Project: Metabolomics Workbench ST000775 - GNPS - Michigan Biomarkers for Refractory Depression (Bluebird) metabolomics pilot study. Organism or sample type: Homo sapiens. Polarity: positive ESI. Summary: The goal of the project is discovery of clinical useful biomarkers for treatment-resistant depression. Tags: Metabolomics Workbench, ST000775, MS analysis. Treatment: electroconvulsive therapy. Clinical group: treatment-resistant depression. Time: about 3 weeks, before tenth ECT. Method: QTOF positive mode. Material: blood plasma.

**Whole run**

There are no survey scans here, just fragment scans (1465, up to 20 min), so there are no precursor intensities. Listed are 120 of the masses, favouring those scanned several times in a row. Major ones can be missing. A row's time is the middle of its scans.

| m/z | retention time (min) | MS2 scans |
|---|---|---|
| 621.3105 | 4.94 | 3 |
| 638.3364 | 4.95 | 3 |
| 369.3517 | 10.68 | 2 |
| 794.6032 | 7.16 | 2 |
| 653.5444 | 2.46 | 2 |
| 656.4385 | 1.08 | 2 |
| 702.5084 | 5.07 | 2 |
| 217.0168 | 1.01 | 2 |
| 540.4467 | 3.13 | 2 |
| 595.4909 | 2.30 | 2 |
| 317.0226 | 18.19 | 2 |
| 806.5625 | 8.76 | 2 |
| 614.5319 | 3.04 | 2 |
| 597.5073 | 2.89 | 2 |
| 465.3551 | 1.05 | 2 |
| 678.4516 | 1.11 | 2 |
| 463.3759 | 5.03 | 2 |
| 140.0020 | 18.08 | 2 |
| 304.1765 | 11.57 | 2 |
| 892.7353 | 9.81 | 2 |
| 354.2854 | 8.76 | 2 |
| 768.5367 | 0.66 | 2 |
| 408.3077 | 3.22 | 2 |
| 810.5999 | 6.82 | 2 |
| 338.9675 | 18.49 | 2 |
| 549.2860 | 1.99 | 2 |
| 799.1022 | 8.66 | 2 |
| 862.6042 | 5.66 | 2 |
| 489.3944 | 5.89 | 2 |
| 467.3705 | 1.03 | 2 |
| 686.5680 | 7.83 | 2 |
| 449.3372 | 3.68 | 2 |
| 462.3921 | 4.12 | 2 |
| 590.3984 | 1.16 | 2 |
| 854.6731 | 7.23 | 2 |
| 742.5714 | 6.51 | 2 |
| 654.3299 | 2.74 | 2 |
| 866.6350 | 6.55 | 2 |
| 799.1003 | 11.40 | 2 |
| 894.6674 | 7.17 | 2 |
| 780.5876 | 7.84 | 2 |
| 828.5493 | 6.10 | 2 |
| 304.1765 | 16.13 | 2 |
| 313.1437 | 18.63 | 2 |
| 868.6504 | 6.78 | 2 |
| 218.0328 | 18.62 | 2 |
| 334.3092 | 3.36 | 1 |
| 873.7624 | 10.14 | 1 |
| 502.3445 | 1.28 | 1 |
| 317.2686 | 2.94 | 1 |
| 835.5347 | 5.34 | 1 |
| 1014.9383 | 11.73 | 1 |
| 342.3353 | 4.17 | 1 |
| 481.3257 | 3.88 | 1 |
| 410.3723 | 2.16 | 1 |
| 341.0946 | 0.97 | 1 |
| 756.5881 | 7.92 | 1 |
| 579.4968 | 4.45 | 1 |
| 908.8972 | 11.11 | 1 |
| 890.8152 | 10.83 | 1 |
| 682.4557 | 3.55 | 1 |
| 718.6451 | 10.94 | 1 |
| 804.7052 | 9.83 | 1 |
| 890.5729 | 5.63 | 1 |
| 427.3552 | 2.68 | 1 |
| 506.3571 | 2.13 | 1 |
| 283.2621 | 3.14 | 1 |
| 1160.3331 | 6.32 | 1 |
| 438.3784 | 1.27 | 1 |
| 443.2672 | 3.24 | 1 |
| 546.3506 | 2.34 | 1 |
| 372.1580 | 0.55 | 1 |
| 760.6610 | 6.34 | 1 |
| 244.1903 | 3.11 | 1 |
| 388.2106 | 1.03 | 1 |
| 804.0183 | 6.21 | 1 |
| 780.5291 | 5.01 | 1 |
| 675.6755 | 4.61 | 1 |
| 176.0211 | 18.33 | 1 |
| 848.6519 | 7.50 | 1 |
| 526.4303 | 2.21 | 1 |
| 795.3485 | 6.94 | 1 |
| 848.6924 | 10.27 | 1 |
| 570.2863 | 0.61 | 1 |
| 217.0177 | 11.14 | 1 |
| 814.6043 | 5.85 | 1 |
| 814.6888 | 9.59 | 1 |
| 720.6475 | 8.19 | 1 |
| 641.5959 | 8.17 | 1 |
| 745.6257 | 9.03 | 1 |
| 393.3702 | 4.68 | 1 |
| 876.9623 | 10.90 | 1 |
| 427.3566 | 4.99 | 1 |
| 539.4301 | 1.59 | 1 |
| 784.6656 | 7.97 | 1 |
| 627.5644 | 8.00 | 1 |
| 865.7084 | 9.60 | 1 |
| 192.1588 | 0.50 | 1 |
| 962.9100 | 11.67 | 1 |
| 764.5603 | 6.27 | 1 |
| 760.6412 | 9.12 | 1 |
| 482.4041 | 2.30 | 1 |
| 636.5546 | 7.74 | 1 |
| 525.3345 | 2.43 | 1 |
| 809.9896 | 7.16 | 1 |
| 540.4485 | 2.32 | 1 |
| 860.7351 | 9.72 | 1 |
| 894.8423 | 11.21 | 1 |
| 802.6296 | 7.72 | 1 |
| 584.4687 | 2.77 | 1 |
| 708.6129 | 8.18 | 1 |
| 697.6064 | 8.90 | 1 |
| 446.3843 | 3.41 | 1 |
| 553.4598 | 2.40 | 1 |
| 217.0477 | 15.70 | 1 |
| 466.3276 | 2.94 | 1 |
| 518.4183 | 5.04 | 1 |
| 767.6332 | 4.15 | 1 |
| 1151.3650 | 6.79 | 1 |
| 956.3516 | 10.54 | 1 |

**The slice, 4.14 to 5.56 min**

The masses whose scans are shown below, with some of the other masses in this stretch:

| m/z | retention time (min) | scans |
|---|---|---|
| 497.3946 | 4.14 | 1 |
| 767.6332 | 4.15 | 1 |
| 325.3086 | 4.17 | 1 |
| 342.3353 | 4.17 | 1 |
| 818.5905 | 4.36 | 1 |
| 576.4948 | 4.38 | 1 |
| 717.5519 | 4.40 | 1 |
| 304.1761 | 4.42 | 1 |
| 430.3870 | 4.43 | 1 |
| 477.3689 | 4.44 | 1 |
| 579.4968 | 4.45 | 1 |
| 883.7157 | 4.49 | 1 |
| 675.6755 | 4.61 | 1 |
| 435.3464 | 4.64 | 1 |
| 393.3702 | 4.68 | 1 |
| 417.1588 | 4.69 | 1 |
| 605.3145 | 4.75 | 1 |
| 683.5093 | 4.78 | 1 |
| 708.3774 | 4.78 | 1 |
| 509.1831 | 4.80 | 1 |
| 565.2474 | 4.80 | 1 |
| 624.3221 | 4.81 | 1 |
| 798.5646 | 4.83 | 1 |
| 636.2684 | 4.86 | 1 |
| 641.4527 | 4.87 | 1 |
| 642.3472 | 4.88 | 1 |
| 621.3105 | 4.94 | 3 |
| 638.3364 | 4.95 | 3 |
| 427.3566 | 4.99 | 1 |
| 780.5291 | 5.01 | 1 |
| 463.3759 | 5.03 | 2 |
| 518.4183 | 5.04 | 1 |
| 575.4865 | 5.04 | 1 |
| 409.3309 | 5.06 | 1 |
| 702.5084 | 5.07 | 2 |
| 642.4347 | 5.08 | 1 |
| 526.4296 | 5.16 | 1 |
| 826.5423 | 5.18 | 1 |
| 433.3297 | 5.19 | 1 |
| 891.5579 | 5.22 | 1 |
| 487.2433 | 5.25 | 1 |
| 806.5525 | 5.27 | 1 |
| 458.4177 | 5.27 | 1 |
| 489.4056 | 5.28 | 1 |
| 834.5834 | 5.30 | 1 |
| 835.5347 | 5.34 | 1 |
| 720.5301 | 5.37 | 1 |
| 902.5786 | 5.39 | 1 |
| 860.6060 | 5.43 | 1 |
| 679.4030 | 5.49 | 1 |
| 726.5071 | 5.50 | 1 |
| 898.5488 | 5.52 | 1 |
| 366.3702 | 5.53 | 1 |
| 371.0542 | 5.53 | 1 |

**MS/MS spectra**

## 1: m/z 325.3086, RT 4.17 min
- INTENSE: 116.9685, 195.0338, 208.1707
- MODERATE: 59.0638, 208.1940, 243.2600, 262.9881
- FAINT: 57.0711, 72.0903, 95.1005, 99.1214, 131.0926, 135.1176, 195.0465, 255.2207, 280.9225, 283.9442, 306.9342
Tentative composition C21H41O2+. A better scan would help confirm this. Some main peaks are unassigned, so the spectrum may be mixed.

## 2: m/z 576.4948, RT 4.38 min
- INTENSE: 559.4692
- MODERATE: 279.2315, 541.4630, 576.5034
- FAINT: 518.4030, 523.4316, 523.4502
Tentative composition C36H66NO4+. The call may need more than this one scan.

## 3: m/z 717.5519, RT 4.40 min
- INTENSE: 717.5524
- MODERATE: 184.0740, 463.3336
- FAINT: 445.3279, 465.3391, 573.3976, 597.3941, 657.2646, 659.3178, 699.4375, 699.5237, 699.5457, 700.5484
Ion C39H78N2O7P+, likely [M+H]+ of C39H77N2O7P; structure open. Likely class: Sphingolipids. A better scan would help confirm this.
Peak formulas, by exact mass:
  m/z 184.0740 C5H15NO4P+
  m/z 463.3336 C23H48N2O5P+
  m/z 699.5237 C39H74NO7P+•
  m/z 699.5457 C39H76N2O6P+ (loss of H2O)
  m/z 717.5524 C39H78N2O7P+ precursor

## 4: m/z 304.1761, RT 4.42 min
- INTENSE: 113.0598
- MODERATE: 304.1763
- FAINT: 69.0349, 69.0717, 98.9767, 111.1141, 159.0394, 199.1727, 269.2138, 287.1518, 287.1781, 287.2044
Tentatively N=C(N)NCCCC1NC(=O)C(Cc2ccccc2)NC1=O or a related isomer (C15H21N5O2, [M+H]+). The call may need more than this one scan.
Peak formulas, by exact mass:
  m/z 113.0598 C6H9O2+
  m/z 287.1518 C15H19N4O2+ (loss of NH3)
  m/z 304.1763 C15H22N5O2+ precursor

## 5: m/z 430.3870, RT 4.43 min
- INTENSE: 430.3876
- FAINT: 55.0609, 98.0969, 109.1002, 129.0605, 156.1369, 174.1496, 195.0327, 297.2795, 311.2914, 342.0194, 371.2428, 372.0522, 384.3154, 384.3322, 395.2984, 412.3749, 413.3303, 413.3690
Ranked ion formulas (unconfirmed): C25H52NO4+, score 0.81. The first would be C25H51NO4 as [M+H]+. If C25H52NO4+: fragment formulas: 297.2795 C19H37O2+, 174.1496 C9H20NO2+, 98.0969 C6H12N+. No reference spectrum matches.

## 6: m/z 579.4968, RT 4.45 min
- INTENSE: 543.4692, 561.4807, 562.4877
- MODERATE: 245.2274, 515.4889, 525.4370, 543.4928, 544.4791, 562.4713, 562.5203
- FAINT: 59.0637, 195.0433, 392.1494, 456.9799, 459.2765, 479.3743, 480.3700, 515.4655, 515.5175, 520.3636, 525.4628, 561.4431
Tentative composition C36H67O5+.

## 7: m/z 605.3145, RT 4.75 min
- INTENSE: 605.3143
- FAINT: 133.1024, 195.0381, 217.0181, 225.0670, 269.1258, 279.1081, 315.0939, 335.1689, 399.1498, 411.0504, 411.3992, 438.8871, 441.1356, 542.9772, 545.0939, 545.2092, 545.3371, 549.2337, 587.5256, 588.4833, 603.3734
By mass alone: 133.1024 C10H13+. No formula scored well. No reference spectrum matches.

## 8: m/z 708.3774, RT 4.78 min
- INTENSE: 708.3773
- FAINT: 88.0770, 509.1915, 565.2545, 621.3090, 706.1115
By mass alone: 88.0770 C4H10NO+. Ranked ion formulas (unconfirmed): C33H58NO15+, score 0.21. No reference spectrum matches.

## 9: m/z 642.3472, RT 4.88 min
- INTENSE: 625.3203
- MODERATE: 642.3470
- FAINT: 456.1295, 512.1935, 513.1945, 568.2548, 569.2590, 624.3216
Ranked ion formulas (unconfirmed): C32H52NO12+, score 0.30. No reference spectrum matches.

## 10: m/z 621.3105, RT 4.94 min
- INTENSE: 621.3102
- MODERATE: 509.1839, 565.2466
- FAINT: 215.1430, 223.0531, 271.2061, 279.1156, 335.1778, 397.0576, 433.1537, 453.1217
Ion C33H51O7P2+, likely [M+H]+ of C33H50O7P2; structure open. Likely class: Benzene and substituted derivatives.
Peak formulas, by exact mass:
  m/z 215.1430 C15H19O+
  m/z 223.0531 C11H12O3P+
  m/z 271.2061 C19H27O+
  m/z 279.1156 C15H20O3P+
  m/z 433.1537 C19H31O7P2+
  m/z 453.1217 C21H27O7P2+
  m/z 509.1839 C25H35O7P2+
  m/z 565.2466 C29H43O7P2+ (loss of C4H8)
  m/z 621.3102 C33H51O7P2+ precursor

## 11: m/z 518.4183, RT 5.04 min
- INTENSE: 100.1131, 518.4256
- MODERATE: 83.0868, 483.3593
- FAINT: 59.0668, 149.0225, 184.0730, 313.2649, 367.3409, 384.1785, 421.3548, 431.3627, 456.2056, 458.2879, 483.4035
By mass alone: 100.1131 C6H14N+, 83.0868 C6H11+. No formula scored well. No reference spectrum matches.

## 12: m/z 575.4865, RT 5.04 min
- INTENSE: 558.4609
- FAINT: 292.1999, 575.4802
Tentative composition C34H63N4O3+.
Peak formulas, by exact mass:
  m/z 558.4609 C34H60N3O3+ (loss of NH3)

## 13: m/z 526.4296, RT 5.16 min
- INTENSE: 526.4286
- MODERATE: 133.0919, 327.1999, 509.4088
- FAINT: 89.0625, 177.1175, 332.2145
Tentative composition C27H60NO8+. The call may need more than this one scan.

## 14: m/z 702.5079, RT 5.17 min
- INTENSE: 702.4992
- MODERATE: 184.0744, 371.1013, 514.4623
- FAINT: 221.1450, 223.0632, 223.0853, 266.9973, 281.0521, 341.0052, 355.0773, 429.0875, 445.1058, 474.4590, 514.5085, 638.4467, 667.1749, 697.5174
[M+H]+ of PC 30:2, C38H72NO8P (rule-based lipid annotation).
Peak formulas, by exact mass:
  m/z 184.0744 C5H15NO4P+
  m/z 223.0632 C14H9NO2+•
  m/z 514.4623 C34H60NO2+

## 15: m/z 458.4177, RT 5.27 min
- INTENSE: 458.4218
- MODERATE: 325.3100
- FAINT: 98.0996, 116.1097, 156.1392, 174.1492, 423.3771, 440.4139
Ion C27H56NO4+, likely [M+H]+ of C27H55NO4; structure open. Likely class: Fatty Acyls. A better scan would help confirm this.
Peak formulas, by exact mass:
  m/z 156.1392 C9H18NO+
  m/z 174.1492 C9H20NO2+
  m/z 325.3100 C21H41O2+
  m/z 440.4139 C27H54NO3+ (loss of H2O)
  m/z 458.4218 C27H56NO4+ precursor

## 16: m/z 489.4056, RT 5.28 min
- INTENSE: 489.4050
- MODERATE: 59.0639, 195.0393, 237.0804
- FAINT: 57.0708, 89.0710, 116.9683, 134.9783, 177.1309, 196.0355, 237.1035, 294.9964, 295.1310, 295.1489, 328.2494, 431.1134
By mass alone: 89.0710 C3H9N2O+, 57.0708 C4H9+. No formula scored well. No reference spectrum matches.

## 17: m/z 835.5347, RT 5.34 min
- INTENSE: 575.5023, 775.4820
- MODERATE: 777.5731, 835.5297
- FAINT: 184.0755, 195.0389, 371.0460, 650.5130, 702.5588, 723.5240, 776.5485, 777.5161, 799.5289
Ion C43H80O13P+, likely [M+H]+ of C43H79O13P; structure open. Likely class: Glycerophospholipids.
Peak formulas, by exact mass:
  m/z 575.5023 C37H67O4+
  m/z 775.4820 C40H72O12P+ (loss of C3H8O)
  m/z 835.5297 C43H80O13P+ precursor

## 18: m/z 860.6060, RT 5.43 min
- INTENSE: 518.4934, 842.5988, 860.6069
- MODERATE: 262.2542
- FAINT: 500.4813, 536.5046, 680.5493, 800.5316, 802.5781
Tentatively the lipid Hex2Cer 34:2;O2 (C46H85NO13, [M+H]+).
Peak formulas, by exact mass:
  m/z 262.2542 C18H32N+
  m/z 518.4934 C34H64NO2+
  m/z 536.5046 C34H66NO3+
  m/z 680.5493 C40H74NO7+
  m/z 802.5781 C44H82O12+•
  m/z 842.5988 C46H84NO12+ (loss of H2O)
  m/z 860.6069 C46H86NO13+ precursor

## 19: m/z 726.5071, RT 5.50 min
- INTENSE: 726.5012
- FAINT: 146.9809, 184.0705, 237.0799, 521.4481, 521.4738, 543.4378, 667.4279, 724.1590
Ion formula C38H74NNaO8P+; adduct and structure open.

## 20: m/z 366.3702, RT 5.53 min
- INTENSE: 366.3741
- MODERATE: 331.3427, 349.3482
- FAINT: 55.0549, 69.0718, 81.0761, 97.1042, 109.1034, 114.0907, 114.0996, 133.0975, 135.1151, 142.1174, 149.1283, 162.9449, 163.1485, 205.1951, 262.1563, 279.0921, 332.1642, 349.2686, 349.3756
Tentative composition C24H48NO+.

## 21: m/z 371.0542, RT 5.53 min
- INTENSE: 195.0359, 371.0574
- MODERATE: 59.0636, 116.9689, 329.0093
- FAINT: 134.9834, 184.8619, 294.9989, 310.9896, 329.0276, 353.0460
Likely metal adduct ion.

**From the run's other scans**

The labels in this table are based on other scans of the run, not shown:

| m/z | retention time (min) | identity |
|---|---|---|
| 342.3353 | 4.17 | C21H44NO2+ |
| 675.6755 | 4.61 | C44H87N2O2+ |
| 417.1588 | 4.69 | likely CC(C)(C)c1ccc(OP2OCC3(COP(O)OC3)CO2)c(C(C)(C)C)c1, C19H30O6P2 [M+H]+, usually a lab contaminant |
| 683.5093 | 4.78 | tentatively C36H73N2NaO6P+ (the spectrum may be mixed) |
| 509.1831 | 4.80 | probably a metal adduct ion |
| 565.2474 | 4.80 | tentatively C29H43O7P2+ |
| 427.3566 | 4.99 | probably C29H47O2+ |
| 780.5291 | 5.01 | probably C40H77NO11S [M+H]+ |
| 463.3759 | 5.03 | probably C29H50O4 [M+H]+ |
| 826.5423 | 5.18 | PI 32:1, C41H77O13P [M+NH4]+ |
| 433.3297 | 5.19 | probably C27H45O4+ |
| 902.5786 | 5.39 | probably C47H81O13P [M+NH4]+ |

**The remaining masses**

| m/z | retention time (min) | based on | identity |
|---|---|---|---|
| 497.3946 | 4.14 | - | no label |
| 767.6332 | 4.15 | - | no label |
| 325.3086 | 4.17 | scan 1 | tentatively C21H41O2+ (the spectrum may be mixed) |
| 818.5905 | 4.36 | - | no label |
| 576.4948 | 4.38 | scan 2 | tentatively C36H66NO4+ |
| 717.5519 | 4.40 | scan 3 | probably C39H77N2O7P [M+H]+ |
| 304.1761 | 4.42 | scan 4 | tentatively N=C(N)NCCCC1NC(=O)C(Cc2ccccc2)NC1=O or an isomer, C15H21N5O2 [M+H]+ |
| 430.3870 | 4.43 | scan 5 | no label |
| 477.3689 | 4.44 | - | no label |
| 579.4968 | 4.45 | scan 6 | tentatively C36H67O5+ |
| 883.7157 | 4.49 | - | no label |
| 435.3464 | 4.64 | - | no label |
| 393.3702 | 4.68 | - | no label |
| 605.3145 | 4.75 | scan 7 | no label |
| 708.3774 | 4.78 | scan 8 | no label |
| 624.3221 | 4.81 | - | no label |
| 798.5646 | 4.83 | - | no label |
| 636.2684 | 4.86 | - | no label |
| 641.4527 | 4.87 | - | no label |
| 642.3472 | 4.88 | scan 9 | no label |
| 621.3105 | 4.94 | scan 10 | probably C33H50O7P2 [M+H]+ |
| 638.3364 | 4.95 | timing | probably [M+NH4]+ of the molecule that gives 621.3105 (C33H50O7P2) |
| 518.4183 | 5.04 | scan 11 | no label |
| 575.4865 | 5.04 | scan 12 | tentatively C34H63N4O3+ |
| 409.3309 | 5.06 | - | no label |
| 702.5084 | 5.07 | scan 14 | PC 30:2, C38H72NO8P [M+H]+ |
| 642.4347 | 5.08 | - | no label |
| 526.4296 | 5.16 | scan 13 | tentatively C27H60NO8+ |
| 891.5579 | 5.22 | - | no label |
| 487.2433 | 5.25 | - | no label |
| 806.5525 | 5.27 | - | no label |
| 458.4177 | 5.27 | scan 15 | probably C27H55NO4 [M+H]+ |
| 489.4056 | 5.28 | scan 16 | no label |
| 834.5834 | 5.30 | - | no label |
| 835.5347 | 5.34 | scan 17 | probably C43H79O13P [M+H]+ |
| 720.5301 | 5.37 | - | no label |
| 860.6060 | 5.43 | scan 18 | tentatively Hex2Cer 34:2;O2, C46H85NO13 [M+H]+ |
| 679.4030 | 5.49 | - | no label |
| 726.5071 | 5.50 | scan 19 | probably C38H74NNaO8P+ |
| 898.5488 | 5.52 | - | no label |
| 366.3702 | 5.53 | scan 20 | tentatively C24H48NO+ |
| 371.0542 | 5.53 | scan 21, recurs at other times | probably a metal adduct ion (perhaps background, or a peak's tail) |

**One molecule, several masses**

- At 4.94 min, 2 masses probably come from one molecule, C33H50O7P2: 621.3105 [M+H]+ and 638.3364 [M+NH4]+.